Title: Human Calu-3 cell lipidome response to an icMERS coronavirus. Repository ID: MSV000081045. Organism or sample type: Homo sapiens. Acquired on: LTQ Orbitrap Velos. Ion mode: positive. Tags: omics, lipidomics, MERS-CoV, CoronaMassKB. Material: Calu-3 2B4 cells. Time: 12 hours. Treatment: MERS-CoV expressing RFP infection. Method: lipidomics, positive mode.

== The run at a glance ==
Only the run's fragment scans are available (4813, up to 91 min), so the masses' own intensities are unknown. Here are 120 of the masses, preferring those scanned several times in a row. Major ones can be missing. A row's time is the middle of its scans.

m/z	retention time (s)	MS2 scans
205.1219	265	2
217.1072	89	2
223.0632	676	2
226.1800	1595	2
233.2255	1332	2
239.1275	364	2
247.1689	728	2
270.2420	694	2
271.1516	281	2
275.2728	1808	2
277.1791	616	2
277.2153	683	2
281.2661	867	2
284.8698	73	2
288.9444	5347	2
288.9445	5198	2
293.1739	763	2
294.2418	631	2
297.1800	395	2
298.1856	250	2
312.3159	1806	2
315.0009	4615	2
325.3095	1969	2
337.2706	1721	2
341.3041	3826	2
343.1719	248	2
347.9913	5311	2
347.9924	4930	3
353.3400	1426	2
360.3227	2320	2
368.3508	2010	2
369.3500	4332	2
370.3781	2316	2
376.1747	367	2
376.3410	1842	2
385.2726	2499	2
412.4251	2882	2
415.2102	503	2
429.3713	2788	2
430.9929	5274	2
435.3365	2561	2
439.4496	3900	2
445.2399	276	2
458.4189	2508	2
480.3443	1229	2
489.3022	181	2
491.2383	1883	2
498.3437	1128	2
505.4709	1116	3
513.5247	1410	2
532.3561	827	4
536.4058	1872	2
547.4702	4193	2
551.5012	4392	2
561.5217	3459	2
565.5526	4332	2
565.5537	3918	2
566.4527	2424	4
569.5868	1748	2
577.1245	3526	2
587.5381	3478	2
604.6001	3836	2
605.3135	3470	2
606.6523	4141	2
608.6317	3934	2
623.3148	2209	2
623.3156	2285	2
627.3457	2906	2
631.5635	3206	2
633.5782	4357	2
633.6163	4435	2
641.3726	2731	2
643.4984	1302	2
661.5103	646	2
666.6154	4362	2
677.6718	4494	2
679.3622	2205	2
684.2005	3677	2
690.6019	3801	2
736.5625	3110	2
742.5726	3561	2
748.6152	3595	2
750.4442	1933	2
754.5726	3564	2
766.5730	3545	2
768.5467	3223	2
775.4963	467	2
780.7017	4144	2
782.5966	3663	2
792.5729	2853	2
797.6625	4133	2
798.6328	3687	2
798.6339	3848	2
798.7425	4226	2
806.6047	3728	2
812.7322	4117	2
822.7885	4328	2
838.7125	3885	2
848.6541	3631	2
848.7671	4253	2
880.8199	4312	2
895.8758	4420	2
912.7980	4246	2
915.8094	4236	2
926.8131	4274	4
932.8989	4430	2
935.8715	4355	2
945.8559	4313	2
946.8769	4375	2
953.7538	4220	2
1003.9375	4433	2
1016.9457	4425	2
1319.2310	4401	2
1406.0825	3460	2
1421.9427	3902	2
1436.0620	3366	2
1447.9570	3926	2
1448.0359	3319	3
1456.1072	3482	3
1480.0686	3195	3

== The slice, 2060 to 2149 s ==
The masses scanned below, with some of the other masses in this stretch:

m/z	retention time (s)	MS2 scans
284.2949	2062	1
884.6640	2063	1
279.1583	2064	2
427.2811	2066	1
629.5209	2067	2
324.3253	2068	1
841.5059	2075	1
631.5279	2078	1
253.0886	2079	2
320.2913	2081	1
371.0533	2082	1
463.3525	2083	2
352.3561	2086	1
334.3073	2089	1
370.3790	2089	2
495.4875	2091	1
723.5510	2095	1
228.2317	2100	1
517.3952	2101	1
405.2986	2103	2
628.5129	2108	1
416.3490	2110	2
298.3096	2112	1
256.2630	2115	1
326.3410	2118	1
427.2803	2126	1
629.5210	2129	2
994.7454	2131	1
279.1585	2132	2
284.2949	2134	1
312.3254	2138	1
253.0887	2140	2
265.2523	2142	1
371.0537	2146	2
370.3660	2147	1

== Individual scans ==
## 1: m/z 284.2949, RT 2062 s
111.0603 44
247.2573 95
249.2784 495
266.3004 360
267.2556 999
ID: Tentative composition C18H38NO+. This scan alone may not settle the call.

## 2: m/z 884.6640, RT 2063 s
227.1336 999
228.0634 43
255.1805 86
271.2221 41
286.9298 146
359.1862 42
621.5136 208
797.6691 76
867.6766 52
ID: Composition C46H94NO14+; not identified further. This scan alone may not settle the call. Some main peaks are unassigned, so the spectrum may be mixed.

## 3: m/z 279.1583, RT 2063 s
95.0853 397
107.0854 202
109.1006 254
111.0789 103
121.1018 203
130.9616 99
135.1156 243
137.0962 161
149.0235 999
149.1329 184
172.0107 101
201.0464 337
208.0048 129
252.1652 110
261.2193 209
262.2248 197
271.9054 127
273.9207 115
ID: Likely formula C16H22O4 ([M+H]+, ion C16H23O4+). Class: Benzene and substituted derivatives. This scan alone may not settle the call.
Possible structures for C16H22O4 [M+H]+ (probability): 12% Dibutyl phthalate, CCCCOC(=O)c1ccccc1C(=O)OCCCC; 4% Diisobutyl phthalate, CC(C)COC(=O)c1ccccc1C(=O)OCC(C)C; 3% Octyl hydrogen phthalate, CCCCCCCCOC(=O)c1ccccc1C(=O)O; 81% something else
Annotated peaks: m/z 149.1329 C11H17+; m/z 149.0235 C8H5O3+; m/z 137.0962 C9H13O+; m/z 121.1018 C9H13+; m/z 109.1006 C8H13+; m/z 107.0854 C8H11+; m/z 95.0853 C7H11+

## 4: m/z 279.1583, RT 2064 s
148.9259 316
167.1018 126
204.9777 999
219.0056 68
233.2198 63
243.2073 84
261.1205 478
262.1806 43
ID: Tentative composition C16H23O4+. This scan alone may not settle the call. Some main peaks are unassigned, so the spectrum may be mixed.

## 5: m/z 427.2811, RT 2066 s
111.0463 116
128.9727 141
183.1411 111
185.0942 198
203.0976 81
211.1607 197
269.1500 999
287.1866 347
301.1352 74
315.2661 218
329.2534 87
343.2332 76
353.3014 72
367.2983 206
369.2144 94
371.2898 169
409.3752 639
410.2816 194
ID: Tentative composition C25H40NaO4+. This ion alone may not settle the call.

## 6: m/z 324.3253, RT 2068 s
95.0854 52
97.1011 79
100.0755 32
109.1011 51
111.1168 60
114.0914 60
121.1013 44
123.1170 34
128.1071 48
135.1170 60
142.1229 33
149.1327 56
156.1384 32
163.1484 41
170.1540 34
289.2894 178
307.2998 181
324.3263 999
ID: Likely formula C21H41NO ([M+H]+, ion C21H42NO+). Class: Fatty Acyls.
Annotated peaks: m/z 324.3263 C21H42NO+ precursor; m/z 307.2998 C21H39O+ loss of NH3; m/z 289.2894 C21H37+ loss of H2O + NH3; m/z 170.1540 C10H20NO+; m/z 163.1484 C12H19+; m/z 156.1384 C9H18NO+; m/z 149.1327 C11H17+; m/z 142.1229 C8H16NO+; m/z 135.1170 C10H15+; m/z 128.1071 C7H14NO+; m/z 123.1170 C9H15+; m/z 121.1013 C9H13+; m/z 114.0914 C6H12NO+; m/z 111.1168 C8H15+; m/z 109.1011 C8H13+; m/z 100.0755 C5H10NO+; m/z 97.1011 C7H13+; m/z 95.0854 C7H11+

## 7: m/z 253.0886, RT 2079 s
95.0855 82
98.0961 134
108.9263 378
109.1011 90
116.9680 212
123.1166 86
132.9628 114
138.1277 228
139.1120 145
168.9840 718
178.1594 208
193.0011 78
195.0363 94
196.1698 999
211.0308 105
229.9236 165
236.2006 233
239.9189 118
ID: Small ions: 139.1120 C9H15O+, 123.1166 C9H15+, 109.1011 C8H13+, 95.0855 C7H11+.

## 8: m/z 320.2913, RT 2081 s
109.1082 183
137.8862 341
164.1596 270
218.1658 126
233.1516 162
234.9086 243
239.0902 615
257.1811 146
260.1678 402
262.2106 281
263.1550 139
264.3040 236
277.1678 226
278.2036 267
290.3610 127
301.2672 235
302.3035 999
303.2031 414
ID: Tentative composition C19H39NNaO+. This ion alone may not settle the call. Some main peaks are unassigned, so the spectrum may be mixed.

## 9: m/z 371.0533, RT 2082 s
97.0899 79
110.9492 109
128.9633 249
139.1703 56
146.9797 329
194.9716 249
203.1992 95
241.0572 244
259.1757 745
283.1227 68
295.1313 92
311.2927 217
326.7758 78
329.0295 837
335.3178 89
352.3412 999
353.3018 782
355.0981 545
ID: Likely metal adduct ion. This scan alone may not settle the call.

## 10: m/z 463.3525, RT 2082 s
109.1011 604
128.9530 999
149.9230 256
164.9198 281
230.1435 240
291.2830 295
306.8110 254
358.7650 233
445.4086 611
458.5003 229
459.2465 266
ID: Tentative composition C27H47N2O4+. This scan alone may not settle the call.

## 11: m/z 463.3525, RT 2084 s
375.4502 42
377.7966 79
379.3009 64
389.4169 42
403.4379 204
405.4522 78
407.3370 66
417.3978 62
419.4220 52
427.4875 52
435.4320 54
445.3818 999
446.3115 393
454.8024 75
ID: Tentative composition C27H47N2O4+. This scan alone may not settle the call.

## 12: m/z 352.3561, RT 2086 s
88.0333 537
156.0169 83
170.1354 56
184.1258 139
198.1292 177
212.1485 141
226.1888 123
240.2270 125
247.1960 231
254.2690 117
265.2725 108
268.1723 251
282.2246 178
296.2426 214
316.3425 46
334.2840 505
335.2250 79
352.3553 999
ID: Unassigned.

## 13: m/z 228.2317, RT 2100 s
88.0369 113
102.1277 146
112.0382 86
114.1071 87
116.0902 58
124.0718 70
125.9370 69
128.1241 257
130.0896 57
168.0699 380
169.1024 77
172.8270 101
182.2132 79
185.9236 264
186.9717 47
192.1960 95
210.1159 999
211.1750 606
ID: Composition C14H30NO+; not identified further. This scan alone may not settle the call. Some main peaks are unassigned, so the spectrum may be mixed.

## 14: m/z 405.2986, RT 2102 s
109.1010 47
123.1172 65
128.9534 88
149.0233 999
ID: Tentative composition C25H41O4+.
Annotated peaks: m/z 149.0233 C8H5O3+; m/z 123.1172 C9H15+; m/z 109.1010 C8H13+

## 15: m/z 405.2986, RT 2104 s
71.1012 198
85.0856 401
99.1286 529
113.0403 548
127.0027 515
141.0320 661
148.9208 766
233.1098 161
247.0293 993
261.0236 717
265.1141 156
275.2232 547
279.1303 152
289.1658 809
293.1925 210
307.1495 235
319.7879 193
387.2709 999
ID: Tentative composition C25H41O4+. This scan alone may not settle the call. Some main peaks are unassigned, so the spectrum may be mixed.

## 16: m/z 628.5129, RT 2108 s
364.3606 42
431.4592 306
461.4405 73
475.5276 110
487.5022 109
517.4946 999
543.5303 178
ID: Likely inorganic or metal-containing ion. This scan alone may not settle the call.

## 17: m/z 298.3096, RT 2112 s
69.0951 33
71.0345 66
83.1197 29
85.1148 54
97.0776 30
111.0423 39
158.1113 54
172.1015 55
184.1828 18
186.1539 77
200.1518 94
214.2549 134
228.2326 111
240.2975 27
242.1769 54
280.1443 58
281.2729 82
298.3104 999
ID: Tentative composition C19H40NO+.

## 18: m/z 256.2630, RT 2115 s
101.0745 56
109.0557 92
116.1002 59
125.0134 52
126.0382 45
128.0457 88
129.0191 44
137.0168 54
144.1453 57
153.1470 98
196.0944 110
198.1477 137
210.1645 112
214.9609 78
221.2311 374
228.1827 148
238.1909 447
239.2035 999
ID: Tentative composition C16H34NO+. Some main peaks are unassigned, so the spectrum may be mixed.

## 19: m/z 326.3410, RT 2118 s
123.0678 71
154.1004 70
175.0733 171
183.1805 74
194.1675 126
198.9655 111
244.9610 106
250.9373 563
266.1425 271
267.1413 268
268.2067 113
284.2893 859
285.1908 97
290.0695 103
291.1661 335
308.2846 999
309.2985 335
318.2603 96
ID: Composition C21H44NO+; not identified further. This scan alone may not settle the call.

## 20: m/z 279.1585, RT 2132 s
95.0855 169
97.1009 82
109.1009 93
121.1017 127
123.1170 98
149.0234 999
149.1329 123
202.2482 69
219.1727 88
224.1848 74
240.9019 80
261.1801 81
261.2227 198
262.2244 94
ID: Likely formula C16H22O4 ([M+H]+, ion C16H23O4+).
Annotated peaks: m/z 149.1329 C11H17+; m/z 149.0234 C8H5O3+; m/z 123.1170 C9H15+; m/z 121.1017 C9H13+; m/z 109.1009 C8H13+; m/z 97.1009 C7H13+; m/z 95.0855 C7H11+

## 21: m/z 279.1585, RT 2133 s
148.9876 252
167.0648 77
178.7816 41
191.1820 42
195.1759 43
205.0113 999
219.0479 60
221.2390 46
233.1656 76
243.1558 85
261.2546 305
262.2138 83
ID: Composition C16H23O4+; not identified further. This scan alone may not settle the call. Some main peaks are unassigned, so the spectrum may be mixed.

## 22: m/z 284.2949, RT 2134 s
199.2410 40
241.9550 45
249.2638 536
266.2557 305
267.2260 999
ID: Tentative composition C18H38NO+. This scan alone may not settle the call. Some main peaks are unassigned, so the spectrum may be mixed.

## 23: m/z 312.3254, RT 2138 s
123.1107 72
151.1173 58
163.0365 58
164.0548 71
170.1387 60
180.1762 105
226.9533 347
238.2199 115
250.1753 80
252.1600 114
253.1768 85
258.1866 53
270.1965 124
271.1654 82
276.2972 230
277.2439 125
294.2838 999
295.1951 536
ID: Tentative composition C20H42NO+. This scan alone may not settle the call.

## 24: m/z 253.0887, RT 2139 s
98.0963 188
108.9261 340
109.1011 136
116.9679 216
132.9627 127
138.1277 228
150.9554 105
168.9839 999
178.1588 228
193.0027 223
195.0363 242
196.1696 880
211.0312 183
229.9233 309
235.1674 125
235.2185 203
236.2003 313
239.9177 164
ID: Small ions: 109.1011 C8H13+.

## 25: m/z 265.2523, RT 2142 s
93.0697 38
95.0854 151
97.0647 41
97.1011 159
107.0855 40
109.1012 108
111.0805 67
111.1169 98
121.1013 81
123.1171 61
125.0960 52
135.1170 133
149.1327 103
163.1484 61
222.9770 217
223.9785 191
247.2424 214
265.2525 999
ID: Composition C18H33O+; not identified further.
Annotated peaks: m/z 265.2525 C18H33O+ precursor; m/z 247.2424 C18H31+ loss of H2O; m/z 163.1484 C12H19+; m/z 149.1327 C11H17+; m/z 135.1170 C10H15+; m/z 125.0960 C8H13O+; m/z 123.1171 C9H15+; m/z 121.1013 C9H13+; m/z 111.1169 C8H15+; m/z 111.0805 C7H11O+; m/z 109.1012 C8H13+; m/z 107.0855 C8H11+; m/z 97.1011 C7H13+; m/z 97.0647 C6H9O+; m/z 95.0854 C7H11+; m/z 93.0697 C7H9+

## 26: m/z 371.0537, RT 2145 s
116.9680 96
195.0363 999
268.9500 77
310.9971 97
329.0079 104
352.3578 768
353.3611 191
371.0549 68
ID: Likely metal adduct ion. This scan alone may not settle the call.

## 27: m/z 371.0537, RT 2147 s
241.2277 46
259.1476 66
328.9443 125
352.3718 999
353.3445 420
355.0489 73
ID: Likely metal adduct ion. This scan alone may not settle the call.

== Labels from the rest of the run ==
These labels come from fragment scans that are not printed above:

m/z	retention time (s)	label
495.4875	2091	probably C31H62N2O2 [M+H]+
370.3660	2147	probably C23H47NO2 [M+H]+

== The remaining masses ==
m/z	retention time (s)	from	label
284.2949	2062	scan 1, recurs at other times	tentatively C18H38NO+ (perhaps background, or a peak's tail)
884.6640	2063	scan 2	probably C46H94NO14+ (the spectrum may be mixed)
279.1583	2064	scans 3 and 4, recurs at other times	probably C16H22O4 [M+H]+ (perhaps background, or a peak's tail)
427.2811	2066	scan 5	tentatively C25H40NaO4+
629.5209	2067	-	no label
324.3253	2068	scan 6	probably C21H41NO [M+H]+
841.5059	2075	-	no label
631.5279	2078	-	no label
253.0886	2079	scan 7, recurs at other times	no label (perhaps background, or a peak's tail)
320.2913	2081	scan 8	tentatively C19H39NNaO+ (the spectrum may be mixed)
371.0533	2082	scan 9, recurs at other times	probably a metal adduct ion (perhaps background, or a peak's tail)
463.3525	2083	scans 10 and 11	tentatively C27H47N2O4+
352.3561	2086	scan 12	no label
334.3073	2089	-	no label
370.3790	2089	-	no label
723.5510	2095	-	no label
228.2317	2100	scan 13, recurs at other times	probably C14H30NO+ (the spectrum may be mixed) (perhaps background, or a peak's tail)
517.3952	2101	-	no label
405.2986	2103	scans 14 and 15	tentatively C25H41O4+
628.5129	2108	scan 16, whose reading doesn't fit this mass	no label
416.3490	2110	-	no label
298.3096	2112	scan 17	tentatively C19H40NO+
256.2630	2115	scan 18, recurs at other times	tentatively C16H34NO+ (the spectrum may be mixed) (perhaps background, or a peak's tail)
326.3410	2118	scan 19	probably C21H44NO+
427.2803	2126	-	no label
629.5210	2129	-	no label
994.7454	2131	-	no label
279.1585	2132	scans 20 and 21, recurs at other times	probably C16H22O4 [M+H]+ (perhaps background, or a peak's tail)
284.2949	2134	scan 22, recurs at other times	tentatively C18H38NO+ (the spectrum may be mixed) (perhaps background, or a peak's tail)
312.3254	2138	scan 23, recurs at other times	tentatively C20H42NO+ (perhaps background, or a peak's tail)
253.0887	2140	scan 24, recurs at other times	no label (perhaps background, or a peak's tail)
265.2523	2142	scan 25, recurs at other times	C18H33O+ (perhaps background, or a peak's tail)
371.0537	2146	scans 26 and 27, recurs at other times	probably a metal adduct ion (perhaps background, or a peak's tail)